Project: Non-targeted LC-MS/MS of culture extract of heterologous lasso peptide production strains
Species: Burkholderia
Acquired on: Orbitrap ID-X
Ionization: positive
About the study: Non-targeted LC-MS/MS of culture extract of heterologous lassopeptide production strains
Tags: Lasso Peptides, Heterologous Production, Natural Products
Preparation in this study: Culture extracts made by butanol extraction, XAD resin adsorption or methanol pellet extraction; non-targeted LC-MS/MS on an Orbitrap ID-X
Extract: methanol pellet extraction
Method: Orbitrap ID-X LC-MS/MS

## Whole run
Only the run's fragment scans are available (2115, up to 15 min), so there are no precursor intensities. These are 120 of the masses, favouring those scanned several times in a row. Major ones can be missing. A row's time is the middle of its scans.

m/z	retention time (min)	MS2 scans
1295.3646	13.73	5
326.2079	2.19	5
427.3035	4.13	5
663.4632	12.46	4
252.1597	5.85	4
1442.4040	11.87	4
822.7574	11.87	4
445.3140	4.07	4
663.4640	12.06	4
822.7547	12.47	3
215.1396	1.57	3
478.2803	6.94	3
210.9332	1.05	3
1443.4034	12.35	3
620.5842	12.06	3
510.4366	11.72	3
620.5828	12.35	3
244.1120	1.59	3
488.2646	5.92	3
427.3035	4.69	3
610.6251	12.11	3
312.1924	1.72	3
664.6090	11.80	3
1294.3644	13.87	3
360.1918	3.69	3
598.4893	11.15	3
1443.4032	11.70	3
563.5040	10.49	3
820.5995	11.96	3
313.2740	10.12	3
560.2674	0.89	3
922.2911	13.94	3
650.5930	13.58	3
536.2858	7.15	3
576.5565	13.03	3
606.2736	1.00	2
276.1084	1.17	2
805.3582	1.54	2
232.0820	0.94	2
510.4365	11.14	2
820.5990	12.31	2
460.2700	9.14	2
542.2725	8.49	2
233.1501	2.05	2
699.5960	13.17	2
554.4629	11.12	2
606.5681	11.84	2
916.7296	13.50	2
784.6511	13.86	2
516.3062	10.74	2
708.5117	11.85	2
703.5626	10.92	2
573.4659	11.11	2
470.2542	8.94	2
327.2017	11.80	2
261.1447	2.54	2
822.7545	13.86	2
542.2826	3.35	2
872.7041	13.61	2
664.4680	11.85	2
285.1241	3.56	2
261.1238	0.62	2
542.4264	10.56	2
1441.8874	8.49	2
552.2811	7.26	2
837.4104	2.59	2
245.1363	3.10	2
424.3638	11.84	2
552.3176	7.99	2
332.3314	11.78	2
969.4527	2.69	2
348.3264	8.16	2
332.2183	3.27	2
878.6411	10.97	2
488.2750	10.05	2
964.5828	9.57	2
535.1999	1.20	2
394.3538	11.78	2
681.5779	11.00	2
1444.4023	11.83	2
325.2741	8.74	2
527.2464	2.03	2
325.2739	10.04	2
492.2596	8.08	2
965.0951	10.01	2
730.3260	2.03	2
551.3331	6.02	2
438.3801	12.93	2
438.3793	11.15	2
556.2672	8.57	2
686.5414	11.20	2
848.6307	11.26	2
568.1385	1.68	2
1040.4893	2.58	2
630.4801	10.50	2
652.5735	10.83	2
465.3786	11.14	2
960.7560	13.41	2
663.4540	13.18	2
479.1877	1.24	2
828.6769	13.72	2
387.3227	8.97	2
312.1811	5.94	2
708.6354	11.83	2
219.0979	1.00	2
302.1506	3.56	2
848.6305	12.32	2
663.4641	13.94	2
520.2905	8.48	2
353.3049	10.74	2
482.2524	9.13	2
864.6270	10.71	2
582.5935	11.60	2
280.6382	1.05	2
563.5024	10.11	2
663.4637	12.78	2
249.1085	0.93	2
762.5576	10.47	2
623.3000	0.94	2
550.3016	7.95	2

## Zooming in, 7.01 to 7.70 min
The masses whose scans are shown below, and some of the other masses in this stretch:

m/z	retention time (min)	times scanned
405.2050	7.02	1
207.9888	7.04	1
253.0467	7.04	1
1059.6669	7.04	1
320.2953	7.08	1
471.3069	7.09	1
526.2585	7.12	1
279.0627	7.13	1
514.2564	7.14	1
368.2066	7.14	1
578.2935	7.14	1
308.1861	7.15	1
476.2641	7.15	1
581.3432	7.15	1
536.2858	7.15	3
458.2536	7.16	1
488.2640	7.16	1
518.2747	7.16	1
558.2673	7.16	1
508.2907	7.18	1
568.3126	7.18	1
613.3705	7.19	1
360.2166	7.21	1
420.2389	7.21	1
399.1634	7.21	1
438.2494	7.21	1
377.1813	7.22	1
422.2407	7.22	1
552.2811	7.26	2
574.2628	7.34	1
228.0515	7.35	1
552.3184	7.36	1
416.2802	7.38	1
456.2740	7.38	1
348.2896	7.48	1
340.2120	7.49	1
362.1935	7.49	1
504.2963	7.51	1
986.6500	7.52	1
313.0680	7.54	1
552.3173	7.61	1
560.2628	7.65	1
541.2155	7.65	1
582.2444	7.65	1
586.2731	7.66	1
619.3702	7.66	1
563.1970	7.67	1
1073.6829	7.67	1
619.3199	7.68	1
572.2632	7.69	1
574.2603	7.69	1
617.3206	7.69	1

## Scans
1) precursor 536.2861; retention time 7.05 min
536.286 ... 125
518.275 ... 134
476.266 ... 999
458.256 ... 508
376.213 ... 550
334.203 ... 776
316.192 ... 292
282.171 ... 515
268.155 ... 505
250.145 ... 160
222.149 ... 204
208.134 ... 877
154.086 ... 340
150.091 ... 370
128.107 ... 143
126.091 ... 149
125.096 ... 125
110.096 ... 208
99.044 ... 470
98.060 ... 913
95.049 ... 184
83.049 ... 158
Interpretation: [M+H]+ of C28H41NO9; a weak lead is Thailanstatin A, CC(=O)OC(C)C=CC(=O)NC1CC(C)C(CC=C(C)C=CC2OC(CC(=O)O)CC3(CO3)C2O)OC1C or something close to it. (p = 0.50).
Candidates for C28H41NO9 [M+H]+, with the chance of each:
- Thailanstatin A, CC(=O)OC(C)C=CC(=O)NC1CC(C)C(CC=C(C)C=CC2OC(CC(=O)O)CC3(CO3)C2O)OC1C 0.13
- other 0.87
Peaks:
- 536.286 C28H42NO9+ (precursor)
- 518.275 C28H40NO8+
- 476.266 C26H38NO7+
- 222.149 C13H20NO2+
- 208.134 C12H18NO2+
- 154.086 C8H12NO2+
- 150.091 C9H12NO+
- 128.107 C7H14NO+
- 126.091 C7H12NO+
- 125.096 C8H13O+
- 110.096 C7H12N+
- 99.044 C5H7O2+
- 98.060 C5H8NO+
- 95.049 C6H7O+
- 83.049 C5H7O+

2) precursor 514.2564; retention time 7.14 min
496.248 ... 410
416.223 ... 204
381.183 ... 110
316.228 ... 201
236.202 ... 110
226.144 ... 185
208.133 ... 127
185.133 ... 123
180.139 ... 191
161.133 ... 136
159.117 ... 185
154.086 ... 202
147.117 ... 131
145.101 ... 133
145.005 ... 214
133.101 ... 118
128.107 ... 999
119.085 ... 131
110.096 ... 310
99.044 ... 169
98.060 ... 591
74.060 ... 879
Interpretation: Formula candidates: C30H37NNaO5+ 0.20. Low-mass fragments fit 161.133 C12H17+, 159.117 C12H15+, 154.086 C8H12NO2+, 147.117 C11H15+, 145.101 C11H13+, 133.101 C10H13+, 128.107 C7H14NO+, 119.085 C9H11+, 110.096 C7H12N+, 99.044 C5H7O2+, 98.060 C5H8NO+, 74.060 C3H8NO+.

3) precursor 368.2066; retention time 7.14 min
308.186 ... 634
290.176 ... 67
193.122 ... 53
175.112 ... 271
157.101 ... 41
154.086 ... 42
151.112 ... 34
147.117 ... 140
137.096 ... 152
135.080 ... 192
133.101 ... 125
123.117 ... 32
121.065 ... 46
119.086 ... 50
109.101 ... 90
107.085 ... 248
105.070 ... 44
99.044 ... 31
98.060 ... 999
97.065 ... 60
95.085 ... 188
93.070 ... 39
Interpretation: C19H30NO6+; most likely C19H29NO6 as [M+H]+. No structure assigned. (p = 0.78).
Candidates for C19H29NO6 [M+H]+, with the chance of each:
- CC(=O)OC(C)C=CC(=O)NC1CC(C)C(CC=C(C)C(=O)O)OC1C (in silico) 0.14
- other 0.86
Peaks:
- 308.186 C17H26NO4+
- 290.176 C17H24NO3+
- 193.122 C12H17O2+
- 175.112 C12H15O+
- 157.101 C12H13+
- 154.086 C8H12NO2+
- 147.117 C11H15+
- 137.096 C9H13O+
- 135.080 C9H11O+
- 133.101 C10H13+
- 121.065 C8H9O+
- 119.086 C9H11+
- 109.101 C8H13+
- 107.085 C8H11+
- 105.070 C8H9+
- 98.060 C5H8NO+
- 97.065 C6H9O+
- 95.085 C7H11+

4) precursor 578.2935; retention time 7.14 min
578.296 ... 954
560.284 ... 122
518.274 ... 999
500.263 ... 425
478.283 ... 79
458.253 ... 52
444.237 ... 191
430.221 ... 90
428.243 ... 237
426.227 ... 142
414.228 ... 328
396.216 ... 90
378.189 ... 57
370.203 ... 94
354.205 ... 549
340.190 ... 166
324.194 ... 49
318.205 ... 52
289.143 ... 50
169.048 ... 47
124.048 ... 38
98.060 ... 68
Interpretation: [M+Na]+ of C28H45NO10; a weak lead is CCC(=O)OC(C)C=CC(=O)NC1CC(C)C(CC=C(C)C=CC2OC(C)(O)C(O)C(O)(CO)C2O)OC1C or something close to it. (p = 0.50).
Candidates for C28H45NO10 [M+Na]+, with the chance of each:
- CCC(=O)OC(C)C=CC(=O)NC1CC(C)C(CC=C(C)C=CC2OC(C)(O)C(O)C(O)(CO)C2O)OC1C 0.16
- other 0.84
Peaks:
- 578.296 C28H45NNaO10+ (precursor)
- 560.284 C28H43NNaO9+
- 518.274 C28H40NO8+
- 458.253 C26H36NO6+
- 430.221 C22H33NNaO6+
- 428.243 C25H34NO5+
- 426.227 C25H32NO5+
- 378.189 C18H29NNaO6+
- 324.194 C19H27NNaO2+
- 318.205 C19H28NO3+
- 289.143 C17H21O4+
- 98.060 C5H8NO+

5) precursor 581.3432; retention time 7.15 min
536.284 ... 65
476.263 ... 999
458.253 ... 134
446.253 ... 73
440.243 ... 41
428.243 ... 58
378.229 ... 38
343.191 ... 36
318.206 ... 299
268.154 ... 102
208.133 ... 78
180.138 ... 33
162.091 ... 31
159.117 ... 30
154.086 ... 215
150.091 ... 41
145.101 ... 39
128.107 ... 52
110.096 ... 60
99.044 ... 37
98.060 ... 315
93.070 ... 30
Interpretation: Low-mass fragments fit 154.086 C8H12NO2+, 128.107 C7H14NO+, 110.096 C7H12N+, 98.060 C5H8NO+.

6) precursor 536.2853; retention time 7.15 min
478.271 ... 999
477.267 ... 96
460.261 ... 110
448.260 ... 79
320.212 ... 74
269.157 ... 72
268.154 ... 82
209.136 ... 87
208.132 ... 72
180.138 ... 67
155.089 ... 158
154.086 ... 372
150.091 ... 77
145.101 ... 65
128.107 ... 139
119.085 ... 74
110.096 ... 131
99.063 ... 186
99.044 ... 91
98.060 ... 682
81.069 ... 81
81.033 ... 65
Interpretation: Ion formula C28H42NO9+; adduct and structure open. Much of the strong signal is not assigned to this ion.

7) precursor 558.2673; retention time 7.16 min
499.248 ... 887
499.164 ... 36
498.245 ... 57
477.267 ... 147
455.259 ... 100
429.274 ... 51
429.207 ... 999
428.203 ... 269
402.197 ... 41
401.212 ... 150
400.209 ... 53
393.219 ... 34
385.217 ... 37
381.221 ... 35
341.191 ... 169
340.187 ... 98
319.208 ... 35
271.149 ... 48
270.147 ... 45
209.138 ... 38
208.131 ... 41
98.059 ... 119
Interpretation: Comes out with scan 1, and together they fit one molecule, C28H41NO9, as [M+H]+ there and [M+Na]+ here. So this ion is probably C28H41NNaO9+.

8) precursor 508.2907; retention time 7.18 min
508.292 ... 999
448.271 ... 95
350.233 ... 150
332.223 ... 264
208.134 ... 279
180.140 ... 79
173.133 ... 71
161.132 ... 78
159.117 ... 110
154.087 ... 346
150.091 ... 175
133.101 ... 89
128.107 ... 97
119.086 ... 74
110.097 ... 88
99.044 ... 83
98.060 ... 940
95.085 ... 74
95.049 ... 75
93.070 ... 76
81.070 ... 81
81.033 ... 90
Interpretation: Likely CC(=O)OC(C)C=CC(=O)NC1CC(C)C(CC=C(C)C=CC2OC(C)(O)CC3(CO3)C2O)OC1C or a close isomer (C27H41NO8, [M+H]+). (p = 0.78).
Peaks:
- 508.292 C27H42NO8+ (precursor)
- 350.233 C20H32NO4+
- 208.134 C12H18NO2+
- 173.133 C13H17+
- 161.132 C12H17+
- 159.117 C12H15+
- 154.087 C8H12NO2+
- 150.091 C9H12NO+
- 133.101 C10H13+
- 128.107 C7H14NO+
- 119.086 C9H11+
- 110.097 C7H12N+
- 99.044 C5H7O2+
- 98.060 C5H8NO+
- 95.085 C7H11+
- 95.049 C6H7O+
- 93.070 C7H9+
- 81.070 C6H9+
- 81.033 C5H5O+

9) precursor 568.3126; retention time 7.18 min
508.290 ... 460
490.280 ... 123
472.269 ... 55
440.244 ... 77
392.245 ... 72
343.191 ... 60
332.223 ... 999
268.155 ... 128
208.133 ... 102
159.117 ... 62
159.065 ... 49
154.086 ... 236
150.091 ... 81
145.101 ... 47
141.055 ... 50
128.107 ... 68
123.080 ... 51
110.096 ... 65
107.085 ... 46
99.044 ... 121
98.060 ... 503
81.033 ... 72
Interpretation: C29H46NO10+; most likely C29H45NO10 as [M+H]+. No structure assigned. (p = 0.83).
Candidates for C29H45NO10 [M+H]+, with the chance of each:
- COC(=O)CC1CC(O)(CO)C(O)C(C=CC(C)=CCC2OC(C)C(NC(=O)C=CC(C)OC(C)=O)CC2C)O1 (in silico) 0.10
- other 0.90
Peaks:
- 508.290 C27H42NO8+
- 490.280 C27H40NO7+
- 472.269 C27H38NO6+
- 440.244 C26H34NO5+
- 343.191 C21H27O4+
- 332.223 C20H30NO3+
- 268.155 C14H22NO4+
- 208.133 C12H18NO2+
- 159.117 C12H15+
- 159.065 C7H11O4+
- 154.086 C8H12NO2+
- 150.091 C9H12NO+
- 145.101 C11H13+
- 141.055 C7H9O3+
- 128.107 C7H14NO+
- 123.080 C8H11O+
- 110.096 C7H12N+
- 107.085 C8H11+
- 99.044 C5H7O2+
- 98.060 C5H8NO+
- 81.033 C5H5O+

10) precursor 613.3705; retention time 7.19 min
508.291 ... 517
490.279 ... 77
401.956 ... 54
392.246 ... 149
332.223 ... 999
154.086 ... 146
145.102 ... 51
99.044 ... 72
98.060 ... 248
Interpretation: Low-mass fragments fit 154.086 C8H12NO2+, 99.044 C5H7O2+, 98.060 C5H8NO+.

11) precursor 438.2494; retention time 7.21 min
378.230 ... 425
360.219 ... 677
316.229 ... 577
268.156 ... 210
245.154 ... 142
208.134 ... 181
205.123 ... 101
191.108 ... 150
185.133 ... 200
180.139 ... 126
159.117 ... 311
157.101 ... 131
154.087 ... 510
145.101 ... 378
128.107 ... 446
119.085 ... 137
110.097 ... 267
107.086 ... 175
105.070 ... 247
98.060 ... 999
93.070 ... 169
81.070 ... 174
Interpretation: C23H36NO7+; most likely C23H35NO7 as [M+H]+. No structure assigned. (p = 0.80).
Peaks:
- 245.154 C16H21O2+
- 185.133 C14H17+
- 180.139 C11H18NO+
- 159.117 C12H15+
- 157.101 C12H13+
- 154.087 C8H12NO2+
- 145.101 C11H13+
- 128.107 C7H14NO+
- 119.085 C9H11+
- 110.097 C7H12N+
- 107.086 C8H11+
- 105.070 C8H9+
- 98.060 C5H8NO+
- 93.070 C7H9+
- 81.070 C6H9+

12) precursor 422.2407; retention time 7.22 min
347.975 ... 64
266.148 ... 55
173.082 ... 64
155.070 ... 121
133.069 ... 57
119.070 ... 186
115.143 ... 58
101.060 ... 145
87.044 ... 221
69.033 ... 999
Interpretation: Ion formula probably C19H36NO9+. (p = 0.51).
Peaks:
- 155.070 C8H11O3+
- 119.070 C5H11O3+
- 101.060 C5H9O2+
- 87.044 C4H7O2+
- 69.033 C4H5O+

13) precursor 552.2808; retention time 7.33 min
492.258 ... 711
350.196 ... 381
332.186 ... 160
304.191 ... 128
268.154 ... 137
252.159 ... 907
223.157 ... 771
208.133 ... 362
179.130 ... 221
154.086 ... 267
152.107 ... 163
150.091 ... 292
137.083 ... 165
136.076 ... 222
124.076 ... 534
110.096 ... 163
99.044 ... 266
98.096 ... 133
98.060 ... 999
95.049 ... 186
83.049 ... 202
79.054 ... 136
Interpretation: Ion formula C28H42NO10+; adduct and structure open. (p = 1.00).
Peaks:
- 492.258 C26H38NO8+
- 350.196 C19H28NO5+
- 332.186 C19H26NO4+
- 304.191 C18H26NO3+
- 268.154 C14H22NO4+
- 252.159 C14H22NO3+
- 223.157 C13H21NO2+•
- 208.133 C12H18NO2+
- 179.130 C11H17NO+•
- 154.086 C8H12NO2+
- 152.107 C9H14NO+
- 150.091 C9H12NO+
- 137.083 C8H11NO+•
- 136.076 C8H10NO+
- 124.076 C7H10NO+
- 110.096 C7H12N+
- 99.044 C5H7O2+
- 98.096 C6H12N+
- 98.060 C5H8NO+
- 95.049 C6H7O+
- 83.049 C5H7O+
- 79.054 C6H7+

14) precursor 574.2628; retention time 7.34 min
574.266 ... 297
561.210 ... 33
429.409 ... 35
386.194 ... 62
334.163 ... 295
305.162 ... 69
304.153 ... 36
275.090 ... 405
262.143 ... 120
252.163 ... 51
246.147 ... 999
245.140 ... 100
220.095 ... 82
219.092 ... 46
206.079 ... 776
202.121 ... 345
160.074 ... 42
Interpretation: Ion formula C28H41NNaO10+; adduct and structure open. Another ion of the same compound would help confirm this. (p = 0.98).
Peaks:
- 574.266 C28H41NNaO10+ (precursor)
- 386.194 C20H29NNaO5+
- 275.090 C15H15O5+
- 262.143 C15H20NO3+
- 246.147 C13H21NNaO2+
- 220.095 C10H15NNaO3+
- 206.079 C9H13NNaO3+
- 202.121 C11H17NNaO+
- 160.074 C8H11NNaO+

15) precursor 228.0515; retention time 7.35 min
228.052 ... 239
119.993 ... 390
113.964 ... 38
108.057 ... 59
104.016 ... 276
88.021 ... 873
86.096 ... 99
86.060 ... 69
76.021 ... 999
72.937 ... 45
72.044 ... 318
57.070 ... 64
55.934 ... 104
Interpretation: C10H14NOS2+; most likely C10H13NOS2 as [M+H]+. No structure assigned. (p = 0.70).
Peaks:
- 228.052 C10H14NOS2+ (precursor)
- 119.993 C3H6NS2+
- 104.016 C3H6NOS+
- 88.021 C3H6NS+
- 86.060 C4H8NO+
- 76.021 C2H6NS+
- 72.044 C3H6NO+
- 57.070 C4H9+

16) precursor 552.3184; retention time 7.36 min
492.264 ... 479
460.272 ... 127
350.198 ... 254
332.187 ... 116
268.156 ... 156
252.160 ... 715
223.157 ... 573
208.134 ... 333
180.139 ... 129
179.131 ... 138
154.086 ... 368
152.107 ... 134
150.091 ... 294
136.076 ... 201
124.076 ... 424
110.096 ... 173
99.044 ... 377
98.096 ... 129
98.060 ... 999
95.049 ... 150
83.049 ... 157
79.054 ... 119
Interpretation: C29H46NO9+; most likely C29H45NO9 as [M+H]+. No structure assigned. A better scan would help confirm this. (p = 0.78).
Peaks:
- 252.160 C14H22NO3+
- 223.157 C13H21NO2+•
- 208.134 C12H18NO2+
- 180.139 C11H18NO+
- 179.131 C11H17NO+•
- 154.086 C8H12NO2+
- 152.107 C9H14NO+
- 150.091 C9H12NO+
- 136.076 C8H10NO+
- 124.076 C7H10NO+
- 110.096 C7H12N+
- 99.044 C5H7O2+
- 98.096 C6H12N+
- 98.060 C5H8NO+
- 95.049 C6H7O+
- 83.049 C5H7O+
- 79.054 C6H7+

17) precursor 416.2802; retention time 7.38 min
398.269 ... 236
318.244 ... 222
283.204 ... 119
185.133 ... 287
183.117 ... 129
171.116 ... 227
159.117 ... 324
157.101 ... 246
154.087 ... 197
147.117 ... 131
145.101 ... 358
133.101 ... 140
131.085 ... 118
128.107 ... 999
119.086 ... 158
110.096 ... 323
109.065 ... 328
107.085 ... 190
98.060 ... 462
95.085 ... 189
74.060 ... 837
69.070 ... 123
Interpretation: [M+H-H2O]+ of C25H39NO5; a weak lead is CC(C=CC1CC2(CCO1)OC2C)=CCC1OC(C)C(NC(=O)C=CC(C)O)CC1C or something close to it. (p = 0.50).
Peaks:
- 398.269 C25H36NO3+
- 185.133 C14H17+
- 183.117 C14H15+
- 171.116 C13H15+
- 159.117 C12H15+
- 157.101 C12H13+
- 154.087 C8H12NO2+
- 147.117 C11H15+
- 145.101 C11H13+
- 133.101 C10H13+
- 131.085 C10H11+
- 128.107 C7H14NO+
- 119.086 C9H11+
- 110.096 C7H12N+
- 109.065 C7H9O+
- 107.085 C8H11+
- 98.060 C5H8NO+
- 95.085 C7H11+
- 74.060 C3H8NO+
- 69.070 C5H9+

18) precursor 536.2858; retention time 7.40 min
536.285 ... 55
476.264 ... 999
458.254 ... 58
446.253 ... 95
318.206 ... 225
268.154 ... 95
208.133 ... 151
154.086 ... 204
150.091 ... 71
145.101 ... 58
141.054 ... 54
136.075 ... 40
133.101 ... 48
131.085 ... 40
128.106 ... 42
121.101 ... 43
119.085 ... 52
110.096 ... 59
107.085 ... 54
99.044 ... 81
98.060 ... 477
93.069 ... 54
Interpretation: [M+H]+ of C28H41NO9; a weak lead is Thailanstatin A, CC(=O)OC(C)C=CC(=O)NC1CC(C)C(CC=C(C)C=CC2OC(CC(=O)O)CC3(CO3)C2O)OC1C or something close to it. (p = 0.51).
Candidates for C28H41NO9 [M+H]+, with the chance of each:
- Thailanstatin A, CC(=O)OC(C)C=CC(=O)NC1CC(C)C(CC=C(C)C=CC2OC(CC(=O)O)CC3(CO3)C2O)OC1C 0.35
- other 0.65
Peaks:
- 536.285 C28H42NO9+ (precursor)
- 476.264 C26H38NO7+
- 458.254 C26H36NO6+
- 446.253 C25H36NO6+
- 318.206 C19H28NO3+
- 268.154 C14H22NO4+
- 208.133 C12H18NO2+
- 154.086 C8H12NO2+
- 150.091 C9H12NO+
- 145.101 C11H13+
- 141.054 C7H9O3+
- 136.075 C8H10NO+
- 133.101 C10H13+
- 128.106 C7H14NO+
- 121.101 C9H13+
- 119.085 C9H11+
- 110.096 C7H12N+
- 107.085 C8H11+
- 99.044 C5H7O2+
- 98.060 C5H8NO+
- 93.069 C7H9+

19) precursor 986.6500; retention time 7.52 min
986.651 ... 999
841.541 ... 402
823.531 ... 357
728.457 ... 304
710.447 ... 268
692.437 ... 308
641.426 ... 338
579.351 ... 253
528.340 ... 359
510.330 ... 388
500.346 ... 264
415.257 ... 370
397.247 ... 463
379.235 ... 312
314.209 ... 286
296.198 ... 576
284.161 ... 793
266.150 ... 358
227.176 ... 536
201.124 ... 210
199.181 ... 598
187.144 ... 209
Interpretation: No annotation.

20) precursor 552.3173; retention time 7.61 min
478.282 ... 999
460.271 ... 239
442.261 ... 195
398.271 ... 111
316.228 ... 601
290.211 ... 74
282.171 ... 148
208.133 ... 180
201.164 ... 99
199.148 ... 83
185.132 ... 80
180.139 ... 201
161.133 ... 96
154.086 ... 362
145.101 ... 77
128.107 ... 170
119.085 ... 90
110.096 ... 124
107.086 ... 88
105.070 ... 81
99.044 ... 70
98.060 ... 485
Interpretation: C29H46NO9+; most likely C29H45NO9 as [M+H]+. No structure assigned.

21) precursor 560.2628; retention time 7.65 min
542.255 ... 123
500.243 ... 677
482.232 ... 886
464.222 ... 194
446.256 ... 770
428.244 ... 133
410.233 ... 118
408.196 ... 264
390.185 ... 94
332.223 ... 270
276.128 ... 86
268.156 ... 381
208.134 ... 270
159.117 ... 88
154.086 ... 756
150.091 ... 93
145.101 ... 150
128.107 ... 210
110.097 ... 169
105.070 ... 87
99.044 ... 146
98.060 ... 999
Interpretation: C27H43ClNO9+; most likely C27H42ClNO9 as [M+H]+. No structure assigned. (p = 0.85). Class: Fatty Acyls.
Candidates for C27H42ClNO9 [M+H]+, with the chance of each:
- CC(=O)OC(C)C=CC(=O)NC1CC(C)C(CC=C(C)C=CC2OC(C)(O)C(O)C(O)(CCl)C2O)OC1C (in silico) 0.10
- other 0.90
Peaks:
- 500.243 C25H39ClNO7+
- 482.232 C25H37ClNO6+
- 428.244 C25H34NO5+
- 410.233 C25H32NO4+
- 332.223 C20H30NO3+
- 208.134 C12H18NO2+
- 159.117 C12H15+
- 154.086 C8H12NO2+
- 150.091 C9H12NO+
- 145.101 C11H13+
- 128.107 C7H14NO+
- 110.097 C7H12N+
- 105.070 C8H9+
- 99.044 C5H7O2+
- 98.060 C5H8NO+

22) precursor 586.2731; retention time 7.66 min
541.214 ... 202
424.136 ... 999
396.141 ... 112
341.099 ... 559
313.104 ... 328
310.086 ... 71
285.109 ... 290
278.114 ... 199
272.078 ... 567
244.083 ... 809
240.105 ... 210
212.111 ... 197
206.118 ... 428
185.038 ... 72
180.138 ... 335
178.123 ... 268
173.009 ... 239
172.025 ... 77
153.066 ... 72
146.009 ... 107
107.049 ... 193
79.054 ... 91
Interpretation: Mass differences fit C2H7N to 541.214. Low-mass fragments fit 153.066 C7H9N2O2+, 107.049 C7H7O+, 79.054 C6H7+.

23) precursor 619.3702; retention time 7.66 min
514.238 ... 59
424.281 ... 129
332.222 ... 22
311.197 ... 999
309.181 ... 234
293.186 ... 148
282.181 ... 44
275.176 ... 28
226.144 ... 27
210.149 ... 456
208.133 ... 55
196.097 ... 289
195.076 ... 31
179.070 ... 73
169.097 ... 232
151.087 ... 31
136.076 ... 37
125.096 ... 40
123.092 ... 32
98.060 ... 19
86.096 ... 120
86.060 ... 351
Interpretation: Ion formula probably C32H51N4O8+. (p = 0.65).
Peaks:
- 424.281 C22H38N3O5+
- 311.197 C16H27N2O4+
- 309.181 C16H25N2O4+
- 293.186 C16H25N2O3+
- 282.181 C14H24N3O3+
- 210.149 C12H20NO2+
- 208.133 C12H18NO2+
- 196.097 C10H14NO3+
- 179.070 C10H11O3+
- 169.097 C8H13N2O2+
- 125.096 C8H13O+
- 86.096 C5H12N+
- 86.060 C4H8NO+

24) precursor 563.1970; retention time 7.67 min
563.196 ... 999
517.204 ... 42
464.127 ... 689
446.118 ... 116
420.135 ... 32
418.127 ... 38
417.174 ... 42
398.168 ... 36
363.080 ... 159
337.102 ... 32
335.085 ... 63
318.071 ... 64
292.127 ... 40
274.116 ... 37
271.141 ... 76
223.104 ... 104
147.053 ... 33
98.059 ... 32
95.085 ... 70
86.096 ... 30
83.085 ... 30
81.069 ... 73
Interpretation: Likely Romidepsin, CC=C1NC(=O)C2CSSCCC=CC(CC(=O)NC(C(C)C)C(=O)N2)OC(=O)C(C(C)C)NC1=O or a close isomer (C24H36N4O6S2, [M+Na]+). (p = 0.84).
Candidates for C24H36N4O6S2 [M+Na]+, with the chance of each:
- Romidepsin, CC=C1NC(=O)C2CSSCCC=CC(CC(=O)NC(C(C)C)C(=O)N2)OC(=O)C(C(C)C)NC1=O 0.25
- CC=C1NC(=O)C2CSSCCC=CC(COC(=O)C(C(C)C)NC1=O)C(=O)NC(C(C)C)C(=O)N2 0.04
- other 0.71
Peaks:
- 563.196 C24H36N4NaO6S2+ (precursor)
- 464.127 C19H27N3NaO5S2+
- 446.118 C19H25N3NaO4S2+
- 292.127 C12H19N3NaO4+
- 274.116 C12H17N3NaO3+
- 271.141 C14H20N2NaO2+
- 147.053 C6H8N2NaO+
- 98.059 C5H8NO+
- 95.085 C7H11+
- 86.096 C5H12N+
- 83.085 C6H11+
- 81.069 C6H9+

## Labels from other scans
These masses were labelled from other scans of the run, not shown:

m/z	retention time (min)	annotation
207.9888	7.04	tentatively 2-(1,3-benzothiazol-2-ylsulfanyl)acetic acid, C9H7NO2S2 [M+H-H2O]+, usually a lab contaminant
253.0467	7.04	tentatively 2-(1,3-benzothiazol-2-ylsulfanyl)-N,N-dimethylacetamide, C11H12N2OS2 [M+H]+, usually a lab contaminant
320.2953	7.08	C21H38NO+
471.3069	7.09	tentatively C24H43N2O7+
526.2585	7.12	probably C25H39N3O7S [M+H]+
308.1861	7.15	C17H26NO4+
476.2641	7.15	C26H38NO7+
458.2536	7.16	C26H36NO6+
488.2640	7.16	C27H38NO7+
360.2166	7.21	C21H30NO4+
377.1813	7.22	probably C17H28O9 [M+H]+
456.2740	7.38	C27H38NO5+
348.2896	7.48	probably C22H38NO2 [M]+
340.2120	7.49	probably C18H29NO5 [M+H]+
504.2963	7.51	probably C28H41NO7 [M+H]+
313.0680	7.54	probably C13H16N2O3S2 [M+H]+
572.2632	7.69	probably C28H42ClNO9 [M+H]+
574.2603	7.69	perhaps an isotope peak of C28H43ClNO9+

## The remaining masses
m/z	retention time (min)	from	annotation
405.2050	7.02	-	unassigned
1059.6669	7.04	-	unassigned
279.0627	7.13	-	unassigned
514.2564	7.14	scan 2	unassigned
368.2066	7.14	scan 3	probably C19H29NO6 [M+H]+
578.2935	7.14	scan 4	tentatively CCC(=O)OC(C)C=CC(=O)NC1CC(C)C(CC=C(C)C=CC2OC(C)(O)C(O)C(O)(CO)C2O)OC1C or an isomer, C28H45NO10 [M+Na]+
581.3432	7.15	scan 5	unassigned
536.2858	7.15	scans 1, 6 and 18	tentatively Thailanstatin A or an isomer, C28H41NO9 [M+H]+
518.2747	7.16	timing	probably [M+H-H2O]+ of the molecule that gives 536.2858 (tentatively Thailanstatin A or an isomer)
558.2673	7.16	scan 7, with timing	probably [M+Na]+ of the molecule that gives 536.2858 (tentatively Thailanstatin A or an isomer)
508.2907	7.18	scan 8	likely CC(=O)OC(C)C=CC(=O)NC1CC(C)C(CC=C(C)C=CC2OC(C)(O)CC3(CO3)C2O)OC1C or an isomer, C27H41NO8 [M+H]+
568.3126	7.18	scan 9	probably C29H45NO10 [M+H]+
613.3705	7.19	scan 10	unassigned
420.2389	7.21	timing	probably [M+H-H2O]+ of the molecule that gives 438.2494 (C23H35NO7)
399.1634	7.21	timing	probably [M+Na]+ of the molecule that gives 377.1813 (C17H28O9)
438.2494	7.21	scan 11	probably C23H35NO7 [M+H]+
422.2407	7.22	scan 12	tentatively C19H36NO9+
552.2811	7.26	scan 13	C28H42NO10+
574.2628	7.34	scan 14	probably C28H41NNaO10+
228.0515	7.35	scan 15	probably C10H13NOS2 [M+H]+
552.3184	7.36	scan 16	probably C29H45NO9 [M+H]+
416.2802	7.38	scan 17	tentatively CC(C=CC1CC2(CCO1)OC2C)=CCC1OC(C)C(NC(=O)C=CC(C)O)CC1C or an isomer, C25H39NO5 [M+H-H2O]+
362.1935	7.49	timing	probably [M+Na]+ of the molecule that gives 340.2120 (C18H29NO5)
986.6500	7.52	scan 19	unassigned
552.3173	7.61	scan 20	probably C29H45NO9 [M+H]+
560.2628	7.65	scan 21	probably C27H42ClNO9 [M+H]+
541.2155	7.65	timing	probably [M+H]+ of the molecule that gives 563.1970 (likely Romidepsin or an isomer)
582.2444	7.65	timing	probably [M+Na]+ of the molecule that gives 560.2628 (C27H42ClNO9)
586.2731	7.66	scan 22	unassigned
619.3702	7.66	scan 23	tentatively C32H51N4O8+
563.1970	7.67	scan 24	likely Romidepsin or an isomer, C24H36N4O6S2 [M+Na]+
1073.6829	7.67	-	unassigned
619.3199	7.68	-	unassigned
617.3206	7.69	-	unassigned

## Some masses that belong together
- At 7.15 min, 3 masses probably come from one molecule, tentatively Thailanstatin A or an isomer (C28H41NO9): 536.2858 [M+H]+, 558.2673 [M+Na]+ and 518.2747 [M+H-H2O]+.
- At 7.21 min, 2 masses probably come from one molecule, C23H35NO7: 438.2494 [M+H]+ and 420.2389 [M+H-H2O]+.
- At 7.22 min, 2 masses probably come from one molecule, C17H28O9: 377.1813 [M+H]+ and 399.1634 [M+Na]+.
- At 7.49 min, 2 masses probably come from one molecule, C18H29NO5: 340.2120 [M+H]+ and 362.1935 [M+Na]+.
- At 7.65 min, 2 masses probably come from one molecule, C27H42ClNO9: 560.2628 [M+H]+ and 582.2444 [M+Na]+.
- At 7.67 min, 2 masses probably come from one molecule, likely Romidepsin or an isomer (C24H36N4O6S2): 563.1970 [M+Na]+ and 541.2155 [M+H]+.